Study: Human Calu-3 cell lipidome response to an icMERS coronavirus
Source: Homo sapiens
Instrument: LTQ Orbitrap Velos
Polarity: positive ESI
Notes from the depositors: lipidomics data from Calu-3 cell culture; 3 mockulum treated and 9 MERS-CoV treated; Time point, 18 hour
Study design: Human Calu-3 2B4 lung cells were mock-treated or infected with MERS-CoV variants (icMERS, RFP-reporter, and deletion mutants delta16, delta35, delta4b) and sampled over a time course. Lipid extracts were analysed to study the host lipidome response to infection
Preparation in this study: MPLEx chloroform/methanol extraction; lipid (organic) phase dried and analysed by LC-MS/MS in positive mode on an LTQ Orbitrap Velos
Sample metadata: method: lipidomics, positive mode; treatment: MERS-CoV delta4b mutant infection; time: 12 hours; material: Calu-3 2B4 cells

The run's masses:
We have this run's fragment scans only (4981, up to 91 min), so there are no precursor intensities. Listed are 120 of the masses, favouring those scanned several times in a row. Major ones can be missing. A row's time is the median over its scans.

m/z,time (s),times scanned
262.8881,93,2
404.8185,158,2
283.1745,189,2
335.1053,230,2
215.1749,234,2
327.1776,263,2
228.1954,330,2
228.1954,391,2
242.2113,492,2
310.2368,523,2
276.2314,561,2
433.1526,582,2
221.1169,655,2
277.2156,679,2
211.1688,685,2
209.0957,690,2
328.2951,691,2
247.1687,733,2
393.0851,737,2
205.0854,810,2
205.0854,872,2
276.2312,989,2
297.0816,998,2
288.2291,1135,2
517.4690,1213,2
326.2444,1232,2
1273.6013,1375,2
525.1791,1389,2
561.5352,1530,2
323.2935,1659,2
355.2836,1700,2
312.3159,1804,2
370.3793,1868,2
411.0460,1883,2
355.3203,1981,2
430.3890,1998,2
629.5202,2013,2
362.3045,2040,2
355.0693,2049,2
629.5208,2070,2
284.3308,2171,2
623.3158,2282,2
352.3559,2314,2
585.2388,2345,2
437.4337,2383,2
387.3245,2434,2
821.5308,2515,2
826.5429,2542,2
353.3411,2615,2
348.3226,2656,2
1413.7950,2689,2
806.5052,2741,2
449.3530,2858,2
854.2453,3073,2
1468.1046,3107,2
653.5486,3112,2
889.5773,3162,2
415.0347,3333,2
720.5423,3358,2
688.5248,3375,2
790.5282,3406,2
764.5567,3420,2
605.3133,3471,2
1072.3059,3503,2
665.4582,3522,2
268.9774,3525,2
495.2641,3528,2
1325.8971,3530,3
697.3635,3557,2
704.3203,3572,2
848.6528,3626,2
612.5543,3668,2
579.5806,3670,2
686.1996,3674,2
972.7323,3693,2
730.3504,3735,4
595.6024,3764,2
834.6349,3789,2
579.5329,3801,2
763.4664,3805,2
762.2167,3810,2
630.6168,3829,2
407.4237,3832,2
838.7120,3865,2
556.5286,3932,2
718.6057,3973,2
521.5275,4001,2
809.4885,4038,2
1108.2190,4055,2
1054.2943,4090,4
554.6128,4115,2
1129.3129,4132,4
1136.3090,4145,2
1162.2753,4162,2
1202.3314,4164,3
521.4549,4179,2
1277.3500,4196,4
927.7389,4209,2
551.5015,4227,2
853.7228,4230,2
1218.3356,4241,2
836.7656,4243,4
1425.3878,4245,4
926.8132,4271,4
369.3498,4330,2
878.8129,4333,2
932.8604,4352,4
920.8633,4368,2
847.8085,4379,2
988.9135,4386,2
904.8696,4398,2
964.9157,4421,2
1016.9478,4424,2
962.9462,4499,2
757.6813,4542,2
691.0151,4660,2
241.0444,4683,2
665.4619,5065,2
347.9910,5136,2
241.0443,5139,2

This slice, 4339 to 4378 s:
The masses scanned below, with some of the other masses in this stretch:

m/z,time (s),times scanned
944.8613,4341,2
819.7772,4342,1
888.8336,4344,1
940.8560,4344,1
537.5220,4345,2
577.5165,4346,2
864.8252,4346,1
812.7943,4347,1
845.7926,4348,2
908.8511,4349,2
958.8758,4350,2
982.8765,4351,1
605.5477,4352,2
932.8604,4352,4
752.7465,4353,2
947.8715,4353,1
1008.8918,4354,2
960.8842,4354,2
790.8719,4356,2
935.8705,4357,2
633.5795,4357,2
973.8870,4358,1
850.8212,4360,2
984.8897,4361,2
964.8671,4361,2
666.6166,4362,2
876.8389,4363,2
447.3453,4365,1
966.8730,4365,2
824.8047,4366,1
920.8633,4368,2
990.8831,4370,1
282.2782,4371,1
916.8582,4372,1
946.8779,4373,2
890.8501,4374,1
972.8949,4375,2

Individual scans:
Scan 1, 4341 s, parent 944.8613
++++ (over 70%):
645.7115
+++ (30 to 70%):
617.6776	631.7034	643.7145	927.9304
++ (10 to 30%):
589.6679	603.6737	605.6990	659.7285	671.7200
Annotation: Best ion formula, uncertain: C60H114NO6+.

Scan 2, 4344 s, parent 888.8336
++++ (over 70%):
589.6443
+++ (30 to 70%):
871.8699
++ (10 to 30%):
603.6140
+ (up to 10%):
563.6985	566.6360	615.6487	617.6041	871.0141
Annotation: Best ion formula, uncertain: C57H110NO5+. A better scan would help confirm this.

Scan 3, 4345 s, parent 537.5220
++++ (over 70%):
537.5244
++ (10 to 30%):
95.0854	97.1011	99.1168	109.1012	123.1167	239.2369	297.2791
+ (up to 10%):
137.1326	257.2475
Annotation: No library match. Candidate ion formulas, none certain: C35H69O3+, score 0.85. The first would be C35H68O3 as [M+H]+. Under C35H69O3+: peaks explained: 297.2791 C19H37O2+, 257.2475 C16H33O2+, 239.2369 C16H31O+, 137.1326 C10H17+, 123.1167 C9H15+, 109.1012 C8H13+, 99.1168 C7H15+, 97.1011 C7H13+, 95.0854 C7H11+.

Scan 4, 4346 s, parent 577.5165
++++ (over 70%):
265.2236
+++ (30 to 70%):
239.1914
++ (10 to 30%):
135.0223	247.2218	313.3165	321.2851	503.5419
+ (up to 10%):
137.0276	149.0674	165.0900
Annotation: Best ion formula, uncertain: C37H69O4+. A better scan would help confirm this. Some main peaks are unassigned, so the spectrum may be mixed.

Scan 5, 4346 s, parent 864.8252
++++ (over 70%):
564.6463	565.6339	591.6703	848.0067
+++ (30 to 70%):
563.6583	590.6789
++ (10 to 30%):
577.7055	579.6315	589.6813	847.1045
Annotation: Best ion formula, uncertain: C55H108NO5+. The selected precursor is its M+2 isotope peak.

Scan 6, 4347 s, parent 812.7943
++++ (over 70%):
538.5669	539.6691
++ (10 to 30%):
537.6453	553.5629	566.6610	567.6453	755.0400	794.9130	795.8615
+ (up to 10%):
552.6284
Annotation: Best ion formula, uncertain: C51H104NO5+. The selected precursor is its M+2 isotope peak.

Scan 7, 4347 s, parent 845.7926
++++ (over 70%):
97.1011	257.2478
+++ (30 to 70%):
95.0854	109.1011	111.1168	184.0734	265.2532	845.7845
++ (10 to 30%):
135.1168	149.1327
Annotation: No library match. Formula: undetermined. Small ions: 149.1327 C11H17+, 135.1168 C10H15+, 111.1168 C8H15+, 109.1011 C8H13+, 97.1011 C7H13+, 95.0854 C7H11+.

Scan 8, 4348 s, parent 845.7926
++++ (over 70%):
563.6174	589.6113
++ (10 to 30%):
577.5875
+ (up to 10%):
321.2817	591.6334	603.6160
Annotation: Best ion formula, uncertain: C55H105O5+. A better scan would help confirm this.

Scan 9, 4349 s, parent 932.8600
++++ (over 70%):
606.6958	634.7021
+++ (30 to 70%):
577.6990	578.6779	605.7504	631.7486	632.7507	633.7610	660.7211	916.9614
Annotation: Best ion formula, uncertain: C59H114NO6+.

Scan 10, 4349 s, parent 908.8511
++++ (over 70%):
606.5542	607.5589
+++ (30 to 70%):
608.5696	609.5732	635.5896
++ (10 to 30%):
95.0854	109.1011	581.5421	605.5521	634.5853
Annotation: Best ion formula, uncertain: C57H112NO6+. The selected precursor is its M+2 isotope peak.

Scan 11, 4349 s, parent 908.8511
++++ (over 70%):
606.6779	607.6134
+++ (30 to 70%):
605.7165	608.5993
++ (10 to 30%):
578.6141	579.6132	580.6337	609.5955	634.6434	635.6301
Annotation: Best ion formula, uncertain: C57H112NO6+. The selected precursor is its M+2 isotope peak.

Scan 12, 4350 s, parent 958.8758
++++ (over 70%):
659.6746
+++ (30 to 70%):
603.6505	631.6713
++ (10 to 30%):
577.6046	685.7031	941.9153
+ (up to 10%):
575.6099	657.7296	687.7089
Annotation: Best ion formula, uncertain: C61H116NO6+.

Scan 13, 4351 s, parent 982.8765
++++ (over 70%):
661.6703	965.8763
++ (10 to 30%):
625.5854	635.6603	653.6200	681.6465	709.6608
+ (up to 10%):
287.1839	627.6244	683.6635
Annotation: Best ion formula, uncertain: C63H116NO6+. A better scan would help confirm this.

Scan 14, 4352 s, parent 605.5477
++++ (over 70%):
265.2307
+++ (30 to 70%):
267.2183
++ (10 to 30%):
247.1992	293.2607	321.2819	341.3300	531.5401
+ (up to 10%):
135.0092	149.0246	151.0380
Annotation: Best ion formula, uncertain: C39H73O4+. A better scan would help confirm this. Some main peaks are unassigned, so the spectrum may be mixed.

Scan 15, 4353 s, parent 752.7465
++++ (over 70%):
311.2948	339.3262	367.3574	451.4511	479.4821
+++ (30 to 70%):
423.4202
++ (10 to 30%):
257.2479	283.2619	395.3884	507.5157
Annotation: Ion C48H98NO4+, likely [M+NH4]+ of C48H94O4; structure open.
Annotated peaks:
m/z 507.5157 C34H67O2+
m/z 479.4821 C32H63O2+
m/z 451.4511 C30H59O2+
m/z 423.4202 C28H55O2+
m/z 395.3884 C26H51O2+
m/z 367.3574 C24H47O2+
m/z 339.3262 C22H43O2+
m/z 311.2948 C20H39O2+
m/z 257.2479 C16H33O2+

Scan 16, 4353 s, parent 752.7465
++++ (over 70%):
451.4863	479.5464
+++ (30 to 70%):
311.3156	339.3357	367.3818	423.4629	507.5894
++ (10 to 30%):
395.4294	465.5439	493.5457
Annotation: Best ion formula, uncertain: C48H98NO4+.

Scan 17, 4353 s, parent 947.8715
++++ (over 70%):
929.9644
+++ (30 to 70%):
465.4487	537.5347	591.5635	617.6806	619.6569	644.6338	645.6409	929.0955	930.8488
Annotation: Best ion formula, uncertain: C59H115N2O6+. Another ion of the same compound would help confirm this.

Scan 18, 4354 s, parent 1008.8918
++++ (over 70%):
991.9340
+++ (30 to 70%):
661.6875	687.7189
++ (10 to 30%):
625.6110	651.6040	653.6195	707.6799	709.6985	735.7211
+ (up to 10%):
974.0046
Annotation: Best ion formula, uncertain: C65H118NO6+.

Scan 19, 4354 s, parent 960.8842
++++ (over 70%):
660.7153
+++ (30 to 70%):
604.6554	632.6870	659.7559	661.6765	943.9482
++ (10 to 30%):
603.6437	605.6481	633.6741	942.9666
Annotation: Best ion formula, uncertain: C61H116NO6+. The selected precursor is its M+2 isotope peak.

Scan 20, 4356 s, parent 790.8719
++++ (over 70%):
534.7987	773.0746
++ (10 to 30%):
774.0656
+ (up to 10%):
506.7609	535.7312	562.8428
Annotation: Best ion formula, uncertain: C54H112NO+. A better scan would help confirm this.

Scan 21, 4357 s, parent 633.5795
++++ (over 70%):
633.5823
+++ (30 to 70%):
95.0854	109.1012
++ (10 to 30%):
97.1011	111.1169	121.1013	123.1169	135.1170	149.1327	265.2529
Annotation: Best ion formula, uncertain: C41H77O4+.
Annotated peaks:
m/z 633.5823 C41H77O4+ (precursor)
m/z 265.2529 C18H33O+
m/z 149.1327 C11H17+
m/z 135.1170 C10H15+
m/z 123.1169 C9H15+
m/z 121.1013 C9H13+
m/z 111.1169 C8H15+
m/z 109.1012 C8H13+
m/z 97.1011 C7H13+
m/z 95.0854 C7H11+

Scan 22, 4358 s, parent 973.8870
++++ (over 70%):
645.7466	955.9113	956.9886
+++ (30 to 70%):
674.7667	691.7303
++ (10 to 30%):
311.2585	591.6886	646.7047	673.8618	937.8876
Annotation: Best ion formula, uncertain: C61H117N2O6+. Another ion of the same compound would help confirm this.

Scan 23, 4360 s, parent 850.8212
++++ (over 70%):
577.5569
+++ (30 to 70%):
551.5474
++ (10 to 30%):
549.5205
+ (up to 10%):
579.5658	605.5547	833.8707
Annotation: Best ion formula, uncertain: C54H108NO5+. A better scan would help confirm this.
Annotated peaks:
m/z 577.5569 C38H73O3+

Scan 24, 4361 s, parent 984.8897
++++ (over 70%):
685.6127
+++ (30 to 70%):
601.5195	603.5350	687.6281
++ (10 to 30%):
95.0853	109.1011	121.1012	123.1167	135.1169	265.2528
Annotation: Level 3: TG 60:4 | C63H114O6 | [M+NH4]+.
Annotated peaks:
m/z 687.6281 C45H83O4+
m/z 685.6127 C45H81O4+
m/z 603.5350 C39H71O4+
m/z 601.5195 C39H69O4+
m/z 265.2528 C18H33O+
m/z 135.1169 C10H15+
m/z 123.1167 C9H15+
m/z 121.1012 C9H13+
m/z 109.1011 C8H13+
m/z 95.0853 C7H11+

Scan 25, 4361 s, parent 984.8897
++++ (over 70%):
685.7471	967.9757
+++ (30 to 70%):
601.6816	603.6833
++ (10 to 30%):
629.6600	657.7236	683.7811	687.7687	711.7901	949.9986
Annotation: Best ion formula, uncertain: C63H118NO6+.

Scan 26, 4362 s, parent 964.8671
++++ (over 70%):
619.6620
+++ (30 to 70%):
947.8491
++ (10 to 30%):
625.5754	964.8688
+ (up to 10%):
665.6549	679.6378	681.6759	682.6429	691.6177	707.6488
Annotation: Best ion formula, uncertain: C63H114NO5+. A better scan would help confirm this.
Annotated peaks:
m/z 964.8688 C63H114NO5+ (precursor)
m/z 681.6759 C44H89O4+
m/z 679.6378 C47H83O2+
m/z 625.5754 C39H77O5+

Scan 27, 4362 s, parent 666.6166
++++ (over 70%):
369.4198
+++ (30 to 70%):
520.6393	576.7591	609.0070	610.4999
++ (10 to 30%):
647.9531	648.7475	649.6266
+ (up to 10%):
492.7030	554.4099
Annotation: Best ion formula, uncertain: C45H80NO2+. A better scan would help confirm this. Some main peaks are unassigned, so the spectrum may be mixed.

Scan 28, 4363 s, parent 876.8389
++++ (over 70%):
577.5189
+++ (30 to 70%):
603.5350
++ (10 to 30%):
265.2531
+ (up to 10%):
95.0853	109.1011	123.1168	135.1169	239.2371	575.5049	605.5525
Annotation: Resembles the [M+NH4]+ spectrum of TG O-52:3 (m/z 860.8066); the precursor differs by +CH4. Formula C56H106O5, [M+NH4]+. The scaffold is a hypothesis.
Annotated peaks:
m/z 577.5189 C37H69O4+
m/z 265.2531 C18H33O+
m/z 239.2371 C16H31O+
m/z 135.1169 C10H15+
m/z 123.1168 C9H15+
m/z 109.1011 C8H13+
m/z 95.0853 C7H11+

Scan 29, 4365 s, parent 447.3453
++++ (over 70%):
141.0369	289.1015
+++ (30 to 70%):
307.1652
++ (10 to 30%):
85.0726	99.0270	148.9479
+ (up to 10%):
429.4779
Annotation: Best ion formula, uncertain: C28H47O4+. A better scan would help confirm this. Some main peaks are unassigned, so the spectrum may be mixed.

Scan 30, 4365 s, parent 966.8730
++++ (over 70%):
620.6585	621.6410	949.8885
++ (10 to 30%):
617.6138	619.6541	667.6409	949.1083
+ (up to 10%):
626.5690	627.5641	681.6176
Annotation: Best ion formula, uncertain: C63H114NO5+. The selected precursor is its M+2 isotope peak.

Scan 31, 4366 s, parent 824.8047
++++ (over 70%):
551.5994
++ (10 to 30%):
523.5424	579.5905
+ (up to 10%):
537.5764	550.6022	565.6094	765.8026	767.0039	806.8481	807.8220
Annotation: Best ion formula, uncertain: C52H106NO5+.

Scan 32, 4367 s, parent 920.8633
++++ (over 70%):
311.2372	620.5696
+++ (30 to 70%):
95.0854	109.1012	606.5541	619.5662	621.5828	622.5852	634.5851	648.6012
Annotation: [M+NH4]+ of TG 55:1, C58H110O6 (rule-based lipid annotation).
Annotated peaks:
m/z 621.5828 C40H77O4+
m/z 619.5662 C40H75O4+
m/z 311.2372 C22H31O+
m/z 109.1012 C8H13+
m/z 95.0854 C7H11+

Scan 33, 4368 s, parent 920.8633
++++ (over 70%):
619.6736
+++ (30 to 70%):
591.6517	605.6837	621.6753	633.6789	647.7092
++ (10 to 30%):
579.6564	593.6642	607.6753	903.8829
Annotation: Best ion formula, uncertain: C58H114NO6+. A better scan would help confirm this.
Annotated peaks:
m/z 647.7092 C45H91O+
m/z 619.6736 C43H87O+
m/z 607.6753 C42H87O+

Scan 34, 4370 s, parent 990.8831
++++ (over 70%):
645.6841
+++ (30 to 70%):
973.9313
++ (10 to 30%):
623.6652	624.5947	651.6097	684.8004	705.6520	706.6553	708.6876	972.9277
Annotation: Best ion formula, uncertain: C65H116NO5+. A better scan would help confirm this.

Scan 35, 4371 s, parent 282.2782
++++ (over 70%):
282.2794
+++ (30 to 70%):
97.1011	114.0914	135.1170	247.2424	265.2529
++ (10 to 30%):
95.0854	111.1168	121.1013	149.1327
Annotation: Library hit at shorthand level: FA 18:1 amide | C18H35NO | [M+H]+. Double-bond position and branching are not determined.
Annotated peaks:
m/z 282.2794 C18H36NO+ (precursor)
m/z 265.2529 C18H33O+ loss of NH3
m/z 247.2424 C18H31+ loss of H2O + NH3
m/z 149.1327 C11H17+
m/z 135.1170 C10H15+
m/z 121.1013 C9H13+
m/z 114.0914 C6H12NO+
m/z 111.1168 C8H15+
m/z 97.1011 C7H13+
m/z 95.0854 C7H11+

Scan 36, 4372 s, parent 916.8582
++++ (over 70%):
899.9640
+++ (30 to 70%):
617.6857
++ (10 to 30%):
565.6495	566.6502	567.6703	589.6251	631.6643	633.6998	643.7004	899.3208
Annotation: Best ion formula, uncertain: C59H112NO5+. The selected precursor is its M+2 isotope peak.

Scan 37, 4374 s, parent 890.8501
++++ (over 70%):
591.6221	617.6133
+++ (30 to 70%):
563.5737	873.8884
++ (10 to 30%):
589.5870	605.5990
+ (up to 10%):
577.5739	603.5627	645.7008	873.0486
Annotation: Best ion formula, uncertain: C57H112NO5+. A better scan would help confirm this.

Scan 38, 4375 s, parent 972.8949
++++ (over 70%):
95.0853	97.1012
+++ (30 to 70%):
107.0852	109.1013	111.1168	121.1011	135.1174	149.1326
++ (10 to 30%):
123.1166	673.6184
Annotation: Ion C62H118NO6+, likely [M+NH4]+ of C62H114O6; structure open. Class: Glycerolipids.
Annotated peaks:
m/z 149.1326 C11H17+
m/z 135.1174 C10H15+
m/z 123.1166 C9H15+
m/z 121.1011 C9H13+
m/z 111.1168 C8H15+
m/z 109.1013 C8H13+
m/z 107.0852 C8H11+
m/z 97.1012 C7H13+
m/z 95.0853 C7H11+

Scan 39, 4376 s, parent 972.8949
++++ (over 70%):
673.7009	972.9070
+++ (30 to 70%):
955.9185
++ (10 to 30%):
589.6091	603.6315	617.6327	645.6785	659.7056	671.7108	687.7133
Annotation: Best ion formula, uncertain: C62H118NO6+. A better scan would help confirm this.

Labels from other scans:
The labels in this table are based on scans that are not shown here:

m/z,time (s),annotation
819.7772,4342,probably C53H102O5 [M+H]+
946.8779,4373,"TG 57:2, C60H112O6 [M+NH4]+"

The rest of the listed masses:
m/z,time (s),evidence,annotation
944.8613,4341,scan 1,tentatively C60H114NO6+
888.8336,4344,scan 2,tentatively C57H110NO5+
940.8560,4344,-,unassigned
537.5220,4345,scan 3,unassigned
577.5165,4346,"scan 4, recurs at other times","tentatively C37H69O4+ (the spectrum may be mixed) (perhaps background, or a peak's tail)"
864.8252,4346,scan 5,perhaps an isotope peak of C55H108NO5+
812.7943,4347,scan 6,perhaps an isotope peak of C51H104NO5+
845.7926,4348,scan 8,tentatively C55H105O5+
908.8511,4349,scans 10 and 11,perhaps an isotope peak of C57H112NO6+
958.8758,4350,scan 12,tentatively C61H116NO6+
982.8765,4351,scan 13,tentatively C63H116NO6+
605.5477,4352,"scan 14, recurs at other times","tentatively C39H73O4+ (the spectrum may be mixed) (perhaps background, or a peak's tail)"
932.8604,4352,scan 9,tentatively C59H114NO6+
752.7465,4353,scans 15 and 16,probably C48H94O4 [M+NH4]+
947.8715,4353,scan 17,tentatively C59H115N2O6+
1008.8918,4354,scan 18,tentatively C65H118NO6+
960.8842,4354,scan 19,perhaps an isotope peak of C61H116NO6+
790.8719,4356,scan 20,tentatively C54H112NO+
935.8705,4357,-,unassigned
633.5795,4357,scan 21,tentatively C41H77O4+
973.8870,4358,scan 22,tentatively C61H117N2O6+
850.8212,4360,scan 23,tentatively C54H108NO5+
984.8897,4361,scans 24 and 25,"TG 60:4, C63H114O6 [M+NH4]+"
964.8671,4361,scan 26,tentatively C63H114NO5+
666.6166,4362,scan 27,tentatively C45H80NO2+ (the spectrum may be mixed)
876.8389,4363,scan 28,probably C56H106O5 [M+NH4]+
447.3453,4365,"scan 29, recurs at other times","tentatively C28H47O4+ (the spectrum may be mixed) (perhaps background, or a peak's tail)"
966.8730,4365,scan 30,perhaps an isotope peak of C63H114NO5+
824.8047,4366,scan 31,tentatively C52H106NO5+
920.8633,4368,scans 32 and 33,"TG 55:1, C58H110O6 [M+NH4]+"
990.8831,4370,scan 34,tentatively C65H116NO5+
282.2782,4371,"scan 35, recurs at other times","putatively FA 18:1 amide, C18H35NO [M+H]+, usually a lab contaminant (perhaps background, or a peak's tail)"
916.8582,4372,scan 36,perhaps an isotope peak of C59H112NO5+
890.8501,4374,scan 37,tentatively C57H112NO5+
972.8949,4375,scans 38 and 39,probably C62H114O6 [M+NH4]+